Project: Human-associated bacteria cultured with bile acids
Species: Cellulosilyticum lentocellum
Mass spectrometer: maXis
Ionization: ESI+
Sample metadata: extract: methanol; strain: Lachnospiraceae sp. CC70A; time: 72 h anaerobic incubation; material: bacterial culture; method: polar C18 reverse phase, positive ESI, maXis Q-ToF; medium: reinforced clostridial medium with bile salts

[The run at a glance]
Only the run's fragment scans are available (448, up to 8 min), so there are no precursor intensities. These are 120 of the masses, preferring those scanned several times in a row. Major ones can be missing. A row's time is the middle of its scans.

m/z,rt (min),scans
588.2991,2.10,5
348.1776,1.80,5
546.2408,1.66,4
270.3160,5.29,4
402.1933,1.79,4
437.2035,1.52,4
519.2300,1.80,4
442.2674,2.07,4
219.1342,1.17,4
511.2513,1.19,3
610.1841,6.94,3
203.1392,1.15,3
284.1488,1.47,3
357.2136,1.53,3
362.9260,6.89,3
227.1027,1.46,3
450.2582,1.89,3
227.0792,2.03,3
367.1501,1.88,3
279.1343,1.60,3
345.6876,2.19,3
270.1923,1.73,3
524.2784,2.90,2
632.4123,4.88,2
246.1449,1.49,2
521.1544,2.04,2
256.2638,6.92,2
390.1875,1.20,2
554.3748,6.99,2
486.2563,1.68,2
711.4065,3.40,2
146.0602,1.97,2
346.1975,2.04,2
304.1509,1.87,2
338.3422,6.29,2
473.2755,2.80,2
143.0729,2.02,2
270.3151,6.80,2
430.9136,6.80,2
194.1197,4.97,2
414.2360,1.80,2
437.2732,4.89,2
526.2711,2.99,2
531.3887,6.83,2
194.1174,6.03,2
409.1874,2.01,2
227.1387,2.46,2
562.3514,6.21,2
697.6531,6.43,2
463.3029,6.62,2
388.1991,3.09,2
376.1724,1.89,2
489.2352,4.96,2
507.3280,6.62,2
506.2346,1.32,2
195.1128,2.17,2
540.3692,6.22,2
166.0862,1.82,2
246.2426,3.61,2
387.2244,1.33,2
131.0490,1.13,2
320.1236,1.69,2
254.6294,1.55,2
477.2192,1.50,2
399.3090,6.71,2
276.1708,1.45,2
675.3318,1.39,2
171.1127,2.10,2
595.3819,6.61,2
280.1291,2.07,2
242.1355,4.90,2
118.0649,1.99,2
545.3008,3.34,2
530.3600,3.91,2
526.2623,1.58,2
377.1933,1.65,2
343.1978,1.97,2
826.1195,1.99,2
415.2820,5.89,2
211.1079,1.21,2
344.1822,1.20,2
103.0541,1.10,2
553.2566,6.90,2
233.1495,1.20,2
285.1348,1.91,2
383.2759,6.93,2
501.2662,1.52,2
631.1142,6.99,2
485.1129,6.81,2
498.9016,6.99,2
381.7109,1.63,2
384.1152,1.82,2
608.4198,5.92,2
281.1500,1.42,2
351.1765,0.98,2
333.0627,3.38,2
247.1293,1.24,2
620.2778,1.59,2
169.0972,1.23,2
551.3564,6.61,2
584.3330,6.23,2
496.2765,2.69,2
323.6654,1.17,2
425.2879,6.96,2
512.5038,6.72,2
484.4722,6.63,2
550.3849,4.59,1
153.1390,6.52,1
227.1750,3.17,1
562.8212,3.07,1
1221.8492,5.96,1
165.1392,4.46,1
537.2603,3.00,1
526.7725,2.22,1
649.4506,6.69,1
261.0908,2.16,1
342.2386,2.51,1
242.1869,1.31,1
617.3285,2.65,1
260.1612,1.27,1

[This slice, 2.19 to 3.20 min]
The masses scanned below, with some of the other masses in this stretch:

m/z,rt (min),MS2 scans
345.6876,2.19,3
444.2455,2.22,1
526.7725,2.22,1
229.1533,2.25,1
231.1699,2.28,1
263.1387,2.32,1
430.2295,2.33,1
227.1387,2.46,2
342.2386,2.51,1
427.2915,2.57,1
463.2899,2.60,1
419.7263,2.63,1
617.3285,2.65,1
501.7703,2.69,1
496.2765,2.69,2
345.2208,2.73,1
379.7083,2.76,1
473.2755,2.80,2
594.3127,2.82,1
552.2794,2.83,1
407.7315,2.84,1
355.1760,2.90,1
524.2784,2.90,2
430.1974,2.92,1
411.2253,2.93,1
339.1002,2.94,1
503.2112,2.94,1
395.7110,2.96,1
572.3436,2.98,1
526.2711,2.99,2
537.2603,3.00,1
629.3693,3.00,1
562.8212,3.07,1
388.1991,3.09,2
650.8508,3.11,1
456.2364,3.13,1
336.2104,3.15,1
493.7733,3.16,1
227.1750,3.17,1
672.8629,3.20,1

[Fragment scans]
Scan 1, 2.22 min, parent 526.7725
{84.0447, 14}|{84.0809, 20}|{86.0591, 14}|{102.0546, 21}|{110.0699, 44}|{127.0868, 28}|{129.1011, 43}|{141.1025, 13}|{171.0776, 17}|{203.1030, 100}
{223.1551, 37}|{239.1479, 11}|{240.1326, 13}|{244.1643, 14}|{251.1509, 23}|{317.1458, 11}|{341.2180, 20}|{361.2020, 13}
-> By mass alone: 141.1025 C7H13N2O+, 127.0868 C6H11N2O+, 102.0546 C4H8NO2+, 86.0591 C4H8NO+, 84.0809 C5H10N+, 84.0447 C4H6NO+. No confident formula. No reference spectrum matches.

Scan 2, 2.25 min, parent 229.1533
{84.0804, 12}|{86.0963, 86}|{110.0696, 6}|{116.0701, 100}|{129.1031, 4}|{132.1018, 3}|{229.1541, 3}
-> [M+H]+ of C11H20N2O3; a weak lead is H-Ile-Pro-OH, CCC(C)C(N)C(=O)N1CCCC1C(=O)O or something close to it. Likely class: Carboxylic acids and derivatives.
Peak formulas, by exact mass:
  229.1541 precursor
  116.0701 C5H10NO2+
  86.0963 C5H12N+
  84.0804 C5H10N+
Structure candidates for C11H20N2O3 [M+H]+, most likely first:
  H-Ile-Pro-OH, CCC(C)C(N)C(=O)N1CCCC1C(=O)O: 0.18
  Leucylproline, CC(C)CC(N)C(=O)N1CCCC1C(=O)O: 0.14
  none of these: 0.68

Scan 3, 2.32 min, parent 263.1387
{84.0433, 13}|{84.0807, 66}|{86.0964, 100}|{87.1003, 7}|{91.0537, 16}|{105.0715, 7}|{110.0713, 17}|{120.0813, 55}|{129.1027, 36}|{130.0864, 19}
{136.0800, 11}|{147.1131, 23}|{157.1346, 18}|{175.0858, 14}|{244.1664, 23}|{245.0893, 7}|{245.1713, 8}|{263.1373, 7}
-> Ion C14H19N2O3+, likely [M+H]+ of C14H18N2O3; structure open. This scan alone may not settle the call.
Peak formulas, by exact mass:
  263.1373 precursor
  175.0858 C10H11N2O+
  147.1131 C6H15N2O2+
  130.0864 C6H12NO2+
  129.1027 C6H13N2O+
  120.0813 C8H10N+
  91.0537 C7H7+
  86.0964 C5H12N+
  84.0807 C5H10N+

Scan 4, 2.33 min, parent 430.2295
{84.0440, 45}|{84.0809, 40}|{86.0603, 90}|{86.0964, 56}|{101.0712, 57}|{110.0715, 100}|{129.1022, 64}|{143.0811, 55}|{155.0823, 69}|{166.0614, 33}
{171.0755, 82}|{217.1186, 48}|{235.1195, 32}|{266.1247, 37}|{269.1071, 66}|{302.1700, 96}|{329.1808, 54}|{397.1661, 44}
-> By mass alone: 143.0811 C6H11N2O2+, 101.0712 C4H9N2O+, 86.0964 C5H12N+, 86.0603 C4H8NO+, 84.0809 C5H10N+, 84.0440 C4H6NO+. No confident formula. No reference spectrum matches.

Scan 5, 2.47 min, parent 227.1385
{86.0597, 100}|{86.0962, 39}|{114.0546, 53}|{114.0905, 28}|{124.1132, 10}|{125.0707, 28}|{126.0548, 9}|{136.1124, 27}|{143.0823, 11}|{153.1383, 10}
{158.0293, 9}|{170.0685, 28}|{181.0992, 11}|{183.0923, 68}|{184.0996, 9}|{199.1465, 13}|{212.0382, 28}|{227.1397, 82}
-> Likely cyclo(L-Leu-L-4-Hyp), CC(C)CC1NC(=O)C2CC(O)CN2C1=O or a close isomer (C11H18N2O3, [M+H]+). Likely class: Carboxylic acids and derivatives.
Peak formulas, by exact mass:
  227.1397 precursor
  170.0685 C7H10N2O3+•
  153.1383 C9H17N2+
  143.0823 C6H11N2O2+
  136.1124 C9H14N+
  126.0548 C6H8NO2+
  125.0707 C6H9N2O+
  114.0905 C6H12NO+
  114.0546 C5H8NO2+
  86.0962 C5H12N+
  86.0597 C4H8NO+
Structure candidates for C11H18N2O3 [M+H]+, most likely first:
  cyclo(L-Leu-L-4-Hyp), CC(C)CC1NC(=O)C2CC(O)CN2C1=O: 0.25
  CC(C)CC1NC(=O)C2C(O)CCN2C1=O: 0.13
  CCC(C)C1NC(=O)C2CC(O)CN2C1=O: 0.05
  none of these: 0.57

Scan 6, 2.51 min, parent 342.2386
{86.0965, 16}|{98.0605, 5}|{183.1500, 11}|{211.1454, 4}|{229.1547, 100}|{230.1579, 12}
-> Likely diprotin A, CCC(C)C(N)C(=O)N1CCCC1C(=O)NC(C(=O)O)C(C)CC or a close isomer (C17H31N3O4, [M+H]+).
Peak formulas, by exact mass:
  229.1547 C11H21N2O3+
  183.1500 C10H19N2O+
  98.0605 C5H8NO+
  86.0965 C5H12N+

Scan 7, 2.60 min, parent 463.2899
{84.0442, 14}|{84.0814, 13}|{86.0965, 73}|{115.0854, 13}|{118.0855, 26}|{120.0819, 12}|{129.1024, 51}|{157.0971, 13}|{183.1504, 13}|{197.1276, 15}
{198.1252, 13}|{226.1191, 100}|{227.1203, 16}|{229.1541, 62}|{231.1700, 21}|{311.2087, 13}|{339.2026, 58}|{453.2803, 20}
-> By mass alone: 129.1024 C6H13N2O+, 118.0855 C5H12NO2+, 86.0965 C5H12N+, 84.0814 C5H10N+, 84.0442 C4H6NO+. No confident formula. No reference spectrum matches.

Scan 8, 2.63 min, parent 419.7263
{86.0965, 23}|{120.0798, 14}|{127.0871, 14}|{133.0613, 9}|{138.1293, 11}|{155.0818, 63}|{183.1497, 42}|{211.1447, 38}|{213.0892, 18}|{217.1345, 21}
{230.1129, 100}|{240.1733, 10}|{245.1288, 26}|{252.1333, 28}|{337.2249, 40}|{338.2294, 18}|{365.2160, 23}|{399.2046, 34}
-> By mass alone: 127.0871 C6H11N2O+, 86.0965 C5H12N+. No confident formula. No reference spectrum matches.

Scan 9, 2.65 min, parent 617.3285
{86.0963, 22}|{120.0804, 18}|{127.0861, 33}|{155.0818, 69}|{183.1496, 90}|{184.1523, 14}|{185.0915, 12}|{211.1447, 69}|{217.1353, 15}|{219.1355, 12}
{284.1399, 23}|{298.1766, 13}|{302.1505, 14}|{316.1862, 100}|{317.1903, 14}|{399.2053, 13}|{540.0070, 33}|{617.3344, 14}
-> Ion C30H45N6O8+, likely [M+H]+ of C30H44N6O8; structure open. Likely class: Polypeptides.
Peak formulas, by exact mass:
  617.3344 precursor
  399.2053 C23H29NO5+•
  316.1862 C14H26N3O5+
  302.1505 C16H20N3O3+
  298.1766 C14H24N3O4+
  284.1399 C16H18N3O2+
  219.1355 C10H15N6+
  211.1447 C11H19N2O2+
  185.0915 C8H13N2O3+
  183.1496 C10H19N2O+
  155.0818 C7H11N2O2+
  127.0861 C6H11N2O+
  120.0804 C8H10N+
  86.0963 C5H12N+
Structure candidates for C30H44N6O8 [M+H]+, most likely first:
  CCC(C)C(NC(=O)C1CCCN1C(=O)C(Cc1ccccc1)NC(=O)C1CCCN1C(=O)CN)C(=O)NC(CO)C(=O)O (in silico): 0.08
  CC(C)CC(NC(=O)C1CCCN1C(=O)C(Cc1ccccc1)NC(=O)C1CCCN1C(=O)CN)C(=O)NC(CO)C(=O)O (in silico): 0.05
  none of these: 0.87

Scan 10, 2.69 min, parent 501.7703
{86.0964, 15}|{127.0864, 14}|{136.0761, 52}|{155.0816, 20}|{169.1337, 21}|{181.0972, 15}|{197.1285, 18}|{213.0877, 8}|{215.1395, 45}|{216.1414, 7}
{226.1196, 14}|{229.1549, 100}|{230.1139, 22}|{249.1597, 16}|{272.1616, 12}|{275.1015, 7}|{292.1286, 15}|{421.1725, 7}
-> By mass alone: 136.0761 C8H10NO+, 86.0964 C5H12N+. No confident formula. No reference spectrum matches.

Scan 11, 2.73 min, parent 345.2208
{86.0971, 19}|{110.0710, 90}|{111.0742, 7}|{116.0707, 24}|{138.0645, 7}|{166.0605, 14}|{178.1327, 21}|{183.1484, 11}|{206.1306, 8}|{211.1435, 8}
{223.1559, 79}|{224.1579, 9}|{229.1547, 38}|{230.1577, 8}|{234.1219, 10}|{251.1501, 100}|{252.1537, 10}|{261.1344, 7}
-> Likely magnesium adduct ion: MgC13H34N2O5Na+.

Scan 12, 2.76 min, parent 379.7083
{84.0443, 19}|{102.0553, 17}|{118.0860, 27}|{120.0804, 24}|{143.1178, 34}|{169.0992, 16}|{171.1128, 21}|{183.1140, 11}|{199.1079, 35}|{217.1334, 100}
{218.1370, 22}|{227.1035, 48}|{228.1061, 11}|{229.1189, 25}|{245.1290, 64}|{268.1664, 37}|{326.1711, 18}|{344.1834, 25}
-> By mass alone: 120.0804 C8H10N+, 118.0860 C5H12NO2+, 102.0553 C4H8NO2+, 84.0443 C4H6NO+. No confident formula. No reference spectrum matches.

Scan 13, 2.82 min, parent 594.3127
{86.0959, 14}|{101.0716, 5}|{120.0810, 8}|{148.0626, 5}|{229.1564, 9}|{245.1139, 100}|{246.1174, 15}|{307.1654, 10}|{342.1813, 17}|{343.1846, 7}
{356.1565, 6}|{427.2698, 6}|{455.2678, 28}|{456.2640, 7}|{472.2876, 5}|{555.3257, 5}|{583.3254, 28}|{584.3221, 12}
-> By mass alone: 120.0810 C8H10N+, 101.0716 C4H9N2O+, 86.0959 C5H12N+. No confident formula. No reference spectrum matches.

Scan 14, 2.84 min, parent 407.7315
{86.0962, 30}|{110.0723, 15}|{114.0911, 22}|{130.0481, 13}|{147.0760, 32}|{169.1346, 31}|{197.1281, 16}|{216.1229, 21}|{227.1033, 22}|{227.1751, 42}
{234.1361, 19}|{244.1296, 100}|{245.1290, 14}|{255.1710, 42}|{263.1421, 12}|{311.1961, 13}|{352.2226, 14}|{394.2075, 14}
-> By mass alone: 147.0760 C5H11N2O3+, 86.0962 C5H12N+. No confident formula. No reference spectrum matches.

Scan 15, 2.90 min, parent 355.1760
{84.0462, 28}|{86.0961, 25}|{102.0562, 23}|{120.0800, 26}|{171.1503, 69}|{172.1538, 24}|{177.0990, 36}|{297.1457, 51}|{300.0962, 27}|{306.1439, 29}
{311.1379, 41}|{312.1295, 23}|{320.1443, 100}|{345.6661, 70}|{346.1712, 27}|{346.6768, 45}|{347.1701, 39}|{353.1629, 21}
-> Tentative composition C19H23N4O3+. This scan alone may not settle the call. Much of the strong signal is not assigned to this ion.

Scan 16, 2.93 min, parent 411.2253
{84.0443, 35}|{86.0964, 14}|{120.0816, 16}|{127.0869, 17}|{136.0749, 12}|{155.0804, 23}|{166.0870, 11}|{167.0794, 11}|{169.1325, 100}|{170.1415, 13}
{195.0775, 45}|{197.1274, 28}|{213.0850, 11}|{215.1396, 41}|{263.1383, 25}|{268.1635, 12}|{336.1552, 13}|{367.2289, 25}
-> Tentative composition C19H31N4O6+. This scan alone may not settle the call.
Peak formulas, by exact mass:
  336.1552 C16H22N3O5+
  263.1383 C14H19N2O3+
  215.1396 C10H19N2O3+
  197.1274 C10H17N2O2+
  195.0775 C9H11N2O3+
  169.1325 C9H17N2O+
  166.0870 C9H12NO2+
  136.0749 C8H10NO+
  127.0869 C6H11N2O+
  120.0816 C8H10N+
  86.0964 C5H12N+
  84.0443 C4H6NO+

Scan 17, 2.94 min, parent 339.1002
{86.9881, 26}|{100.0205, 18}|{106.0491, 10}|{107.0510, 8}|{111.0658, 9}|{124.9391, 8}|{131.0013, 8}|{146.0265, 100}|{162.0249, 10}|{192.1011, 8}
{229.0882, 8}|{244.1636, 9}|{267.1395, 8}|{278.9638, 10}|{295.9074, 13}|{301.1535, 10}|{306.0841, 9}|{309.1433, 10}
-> Ion C15H19N2O5S+, likely [M+H]+ of C15H18N2O5S; structure open. This scan alone may not settle the call.
Peak formulas, by exact mass:
  229.0882 C11H17O3S+
  192.1011 C11H14NO2+
  146.0265 C5H8NO2S+
  106.0491 C3H8NO3+

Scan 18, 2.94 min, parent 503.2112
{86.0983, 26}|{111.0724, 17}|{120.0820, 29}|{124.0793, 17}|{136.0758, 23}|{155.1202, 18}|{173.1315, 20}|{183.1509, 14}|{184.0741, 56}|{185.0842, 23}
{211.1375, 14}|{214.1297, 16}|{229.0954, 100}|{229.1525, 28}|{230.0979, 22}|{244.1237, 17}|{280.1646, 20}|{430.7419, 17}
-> By mass alone: 136.0758 C8H10NO+. No confident formula. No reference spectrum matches.

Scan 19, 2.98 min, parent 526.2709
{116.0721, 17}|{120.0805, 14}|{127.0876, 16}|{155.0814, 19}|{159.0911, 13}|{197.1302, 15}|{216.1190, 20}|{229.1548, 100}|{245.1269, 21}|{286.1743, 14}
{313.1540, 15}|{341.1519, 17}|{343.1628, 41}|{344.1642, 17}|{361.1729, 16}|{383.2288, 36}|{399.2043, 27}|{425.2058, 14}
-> By mass alone: 159.0911 C10H11N2+, 120.0805 C8H10N+. No confident formula. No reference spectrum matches.

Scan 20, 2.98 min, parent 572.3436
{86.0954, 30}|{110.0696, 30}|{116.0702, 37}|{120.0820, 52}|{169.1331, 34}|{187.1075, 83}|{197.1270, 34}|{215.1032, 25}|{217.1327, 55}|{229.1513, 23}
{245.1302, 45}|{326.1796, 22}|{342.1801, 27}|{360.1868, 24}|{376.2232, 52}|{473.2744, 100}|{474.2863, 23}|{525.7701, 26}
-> Tentative composition C30H46N5O6+.
Peak formulas, by exact mass:
  473.2744 C25H37N4O5+
  376.2232 C20H30N3O4+
  360.1868 C14H26N5O6+
  342.1801 C19H24N3O3+
  217.1327 C13H17N2O+
  215.1032 C9H15N2O4+
  197.1270 C8H15N5O+•
  187.1075 C8H15N2O3+
  169.1331 C9H17N2O+
  116.0702 C5H10NO2+

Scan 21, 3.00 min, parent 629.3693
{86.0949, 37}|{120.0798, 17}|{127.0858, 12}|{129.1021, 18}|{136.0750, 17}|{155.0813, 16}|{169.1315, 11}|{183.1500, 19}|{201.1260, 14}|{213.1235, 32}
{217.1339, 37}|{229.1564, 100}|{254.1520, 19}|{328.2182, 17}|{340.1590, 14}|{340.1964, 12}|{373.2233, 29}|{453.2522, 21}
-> Tentative composition C32H49N6O7+. This scan alone may not settle the call.
Peak formulas, by exact mass:
  340.1964 C15H26N5O4+
  340.1590 C23H20N2O+•
  328.2182 C11H30N5O6+
  229.1564 C14H19N3+•
  217.1339 C13H17N2O+
  213.1235 C10H17N2O3+
  201.1260 C12H15N3+•
  183.1500 C10H19N2O+
  155.0813 C7H11N2O2+
  136.0750 C8H10NO+
  129.1021 C6H13N2O+
  127.0858 C6H11N2O+
  120.0798 C8H10N+
Structure candidates for C32H48N6O7 [M+H]+, most likely first:
  CCC(C)C(NC(=O)C1CCCN1C(=O)C(Cc1ccccc1)NC(=O)C1CCCN1C(=O)CN)C(=O)NC(C(=O)O)C(C)C: 0.09
  CCC(C)C(NC(=O)C(NC(=O)C1CCCN1C(=O)C(Cc1ccccc1)NC(=O)C1CCCN1C(=O)CN)C(C)C)C(=O)O: 0.03
  none of these: 0.88

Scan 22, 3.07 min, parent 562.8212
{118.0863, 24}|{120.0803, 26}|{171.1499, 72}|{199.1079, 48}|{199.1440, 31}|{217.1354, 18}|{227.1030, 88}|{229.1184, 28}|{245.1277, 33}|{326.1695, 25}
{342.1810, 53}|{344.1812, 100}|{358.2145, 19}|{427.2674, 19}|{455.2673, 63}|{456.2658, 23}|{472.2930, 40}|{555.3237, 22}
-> By mass alone: 171.1499 C9H19N2O+, 120.0803 C8H10N+, 118.0863 C5H12NO2+. No confident formula. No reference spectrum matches.

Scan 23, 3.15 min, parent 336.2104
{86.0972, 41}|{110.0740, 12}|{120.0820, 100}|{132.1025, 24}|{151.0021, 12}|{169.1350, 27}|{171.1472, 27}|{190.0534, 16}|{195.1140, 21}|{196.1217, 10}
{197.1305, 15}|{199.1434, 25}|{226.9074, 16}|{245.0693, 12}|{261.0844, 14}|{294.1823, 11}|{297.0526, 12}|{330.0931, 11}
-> By mass alone: 132.1025 C6H14NO2+, 86.0972 C5H12N+. No confident formula. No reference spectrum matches.

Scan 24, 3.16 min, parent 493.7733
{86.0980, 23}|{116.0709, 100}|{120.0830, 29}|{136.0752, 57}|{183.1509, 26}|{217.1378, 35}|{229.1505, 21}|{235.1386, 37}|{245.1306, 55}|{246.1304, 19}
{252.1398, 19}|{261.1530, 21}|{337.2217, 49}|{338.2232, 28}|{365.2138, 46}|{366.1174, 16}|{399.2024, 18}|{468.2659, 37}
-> By mass alone: 116.0709 C5H10NO2+. No confident formula. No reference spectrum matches.

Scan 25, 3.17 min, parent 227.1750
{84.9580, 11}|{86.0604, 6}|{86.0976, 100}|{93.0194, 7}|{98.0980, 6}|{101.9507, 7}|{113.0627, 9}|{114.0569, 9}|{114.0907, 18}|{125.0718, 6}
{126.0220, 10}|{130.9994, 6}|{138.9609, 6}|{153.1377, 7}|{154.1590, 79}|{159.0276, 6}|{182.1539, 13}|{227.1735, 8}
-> Ion formula C12H23N2O2+; adduct and structure open.

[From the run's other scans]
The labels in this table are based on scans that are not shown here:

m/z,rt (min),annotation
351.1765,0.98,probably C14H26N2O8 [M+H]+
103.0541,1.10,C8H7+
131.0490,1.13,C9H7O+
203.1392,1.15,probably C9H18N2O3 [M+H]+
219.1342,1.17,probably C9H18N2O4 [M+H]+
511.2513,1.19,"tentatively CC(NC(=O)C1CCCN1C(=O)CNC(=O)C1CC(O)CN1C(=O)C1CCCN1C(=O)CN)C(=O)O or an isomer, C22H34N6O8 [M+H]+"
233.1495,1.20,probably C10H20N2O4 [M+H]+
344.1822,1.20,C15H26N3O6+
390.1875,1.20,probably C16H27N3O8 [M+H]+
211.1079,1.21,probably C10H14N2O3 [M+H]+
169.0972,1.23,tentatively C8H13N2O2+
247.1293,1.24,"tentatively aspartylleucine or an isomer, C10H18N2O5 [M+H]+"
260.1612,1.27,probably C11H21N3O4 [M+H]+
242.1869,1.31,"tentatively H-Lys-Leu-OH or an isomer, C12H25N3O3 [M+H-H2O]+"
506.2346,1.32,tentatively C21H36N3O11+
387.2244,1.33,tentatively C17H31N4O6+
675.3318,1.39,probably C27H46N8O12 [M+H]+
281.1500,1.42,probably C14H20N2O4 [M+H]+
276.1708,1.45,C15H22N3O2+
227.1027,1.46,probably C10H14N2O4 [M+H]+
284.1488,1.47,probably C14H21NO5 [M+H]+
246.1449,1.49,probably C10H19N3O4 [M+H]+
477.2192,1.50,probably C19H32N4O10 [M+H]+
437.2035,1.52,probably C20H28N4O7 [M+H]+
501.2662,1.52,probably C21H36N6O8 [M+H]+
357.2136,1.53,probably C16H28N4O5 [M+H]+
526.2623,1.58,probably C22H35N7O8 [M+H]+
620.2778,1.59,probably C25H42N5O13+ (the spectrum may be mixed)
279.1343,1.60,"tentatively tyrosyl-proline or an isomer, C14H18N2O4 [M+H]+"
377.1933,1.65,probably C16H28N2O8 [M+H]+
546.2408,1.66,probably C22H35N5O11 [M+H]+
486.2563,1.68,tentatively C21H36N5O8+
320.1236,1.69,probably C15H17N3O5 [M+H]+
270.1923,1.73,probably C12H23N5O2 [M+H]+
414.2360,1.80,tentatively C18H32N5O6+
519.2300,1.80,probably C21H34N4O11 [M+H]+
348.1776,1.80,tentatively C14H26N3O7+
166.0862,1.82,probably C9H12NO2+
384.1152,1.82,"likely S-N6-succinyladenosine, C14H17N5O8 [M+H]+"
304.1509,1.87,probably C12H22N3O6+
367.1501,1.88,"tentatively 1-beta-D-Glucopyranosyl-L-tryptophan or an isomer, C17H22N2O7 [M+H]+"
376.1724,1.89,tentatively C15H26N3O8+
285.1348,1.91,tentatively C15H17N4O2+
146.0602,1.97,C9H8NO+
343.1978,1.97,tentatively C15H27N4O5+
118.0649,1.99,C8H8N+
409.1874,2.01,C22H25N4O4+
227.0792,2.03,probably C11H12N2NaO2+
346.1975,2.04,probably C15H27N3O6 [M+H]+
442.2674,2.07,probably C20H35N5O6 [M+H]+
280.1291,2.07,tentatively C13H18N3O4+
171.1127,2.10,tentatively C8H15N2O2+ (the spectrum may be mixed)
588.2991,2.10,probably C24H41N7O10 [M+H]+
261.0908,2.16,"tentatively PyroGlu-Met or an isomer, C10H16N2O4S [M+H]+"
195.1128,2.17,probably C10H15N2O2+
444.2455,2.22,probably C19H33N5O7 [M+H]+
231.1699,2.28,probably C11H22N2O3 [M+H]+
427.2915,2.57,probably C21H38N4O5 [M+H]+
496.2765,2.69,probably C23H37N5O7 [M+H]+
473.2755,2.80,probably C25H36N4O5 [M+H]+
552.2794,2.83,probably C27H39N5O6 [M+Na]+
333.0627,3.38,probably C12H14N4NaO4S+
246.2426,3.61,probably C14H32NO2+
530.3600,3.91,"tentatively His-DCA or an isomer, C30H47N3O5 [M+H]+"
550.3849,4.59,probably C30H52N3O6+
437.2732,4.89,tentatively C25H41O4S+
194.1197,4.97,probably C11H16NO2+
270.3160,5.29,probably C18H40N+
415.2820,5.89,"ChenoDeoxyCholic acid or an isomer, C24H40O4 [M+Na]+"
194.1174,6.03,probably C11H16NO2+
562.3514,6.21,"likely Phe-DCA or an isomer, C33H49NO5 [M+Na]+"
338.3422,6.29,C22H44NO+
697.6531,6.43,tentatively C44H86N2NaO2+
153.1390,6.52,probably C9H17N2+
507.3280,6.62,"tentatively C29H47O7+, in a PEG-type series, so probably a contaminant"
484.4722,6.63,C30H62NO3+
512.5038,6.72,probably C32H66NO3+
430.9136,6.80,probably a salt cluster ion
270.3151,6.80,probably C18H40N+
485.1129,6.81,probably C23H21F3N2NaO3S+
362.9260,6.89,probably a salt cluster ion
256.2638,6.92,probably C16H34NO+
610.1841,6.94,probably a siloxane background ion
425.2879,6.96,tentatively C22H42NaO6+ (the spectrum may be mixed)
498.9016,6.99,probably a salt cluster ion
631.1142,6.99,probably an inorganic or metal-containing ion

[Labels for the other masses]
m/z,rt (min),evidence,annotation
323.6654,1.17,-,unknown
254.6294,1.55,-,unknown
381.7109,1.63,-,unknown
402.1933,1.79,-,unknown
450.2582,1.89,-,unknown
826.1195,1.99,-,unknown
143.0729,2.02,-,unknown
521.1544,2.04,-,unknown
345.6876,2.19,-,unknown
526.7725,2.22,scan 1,unknown
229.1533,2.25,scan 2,"tentatively H-Ile-Pro-OH or an isomer, C11H20N2O3 [M+H]+"
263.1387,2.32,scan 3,probably C14H18N2O3 [M+H]+
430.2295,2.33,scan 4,unknown
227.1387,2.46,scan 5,"likely cyclo(L-Leu-L-4-Hyp) or an isomer, C11H18N2O3 [M+H]+"
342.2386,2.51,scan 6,"likely diprotin A or an isomer, C17H31N3O4 [M+H]+"
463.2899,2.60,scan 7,unknown
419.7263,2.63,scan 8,unknown
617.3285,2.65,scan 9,probably C30H44N6O8 [M+H]+
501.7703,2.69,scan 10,unknown
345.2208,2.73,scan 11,probably a magnesium adduct ion
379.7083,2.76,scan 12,unknown
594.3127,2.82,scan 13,unknown
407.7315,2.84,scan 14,unknown
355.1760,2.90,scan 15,tentatively C19H23N4O3+ (the spectrum may be mixed)
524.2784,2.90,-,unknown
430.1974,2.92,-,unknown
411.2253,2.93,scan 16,tentatively C19H31N4O6+
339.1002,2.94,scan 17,probably C15H18N2O5S [M+H]+
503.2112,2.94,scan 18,unknown
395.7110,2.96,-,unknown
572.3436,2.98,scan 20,tentatively C30H46N5O6+
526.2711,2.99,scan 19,unknown
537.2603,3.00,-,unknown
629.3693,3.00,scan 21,tentatively C32H49N6O7+
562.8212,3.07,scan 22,unknown
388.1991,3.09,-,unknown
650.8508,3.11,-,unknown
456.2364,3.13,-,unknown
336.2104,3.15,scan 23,unknown
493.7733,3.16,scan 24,unknown
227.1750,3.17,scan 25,probably C12H23N2O2+
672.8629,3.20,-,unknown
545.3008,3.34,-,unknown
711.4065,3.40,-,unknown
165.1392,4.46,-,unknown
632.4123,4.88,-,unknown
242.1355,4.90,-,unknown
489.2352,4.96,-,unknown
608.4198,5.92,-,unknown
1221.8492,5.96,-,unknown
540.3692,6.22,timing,probably [M+H]+ of the molecule that gives 562.3514 (likely Phe-DCA or an isomer)
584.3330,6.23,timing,probably [M+2Na-H]+ of the molecule that gives 562.3514 (likely Phe-DCA or an isomer)
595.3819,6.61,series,"probably an ethoxylated polymer, in a series 44.026 Da apart in neutral mass"
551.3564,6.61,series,"probably an ethoxylated polymer, in a series 44.026 Da apart in neutral mass"
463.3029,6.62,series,"probably an ethoxylated polymer, in a series 44.026 Da apart in neutral mass"
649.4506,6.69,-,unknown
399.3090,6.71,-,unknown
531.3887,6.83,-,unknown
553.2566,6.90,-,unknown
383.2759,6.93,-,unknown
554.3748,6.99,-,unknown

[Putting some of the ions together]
- At 6.21 min, 3 masses probably come from one molecule, likely Phe-DCA or an isomer (C33H49NO5): 562.3514 [M+Na]+, 540.3692 [M+H]+ and 584.3330 [M+2Na-H]+.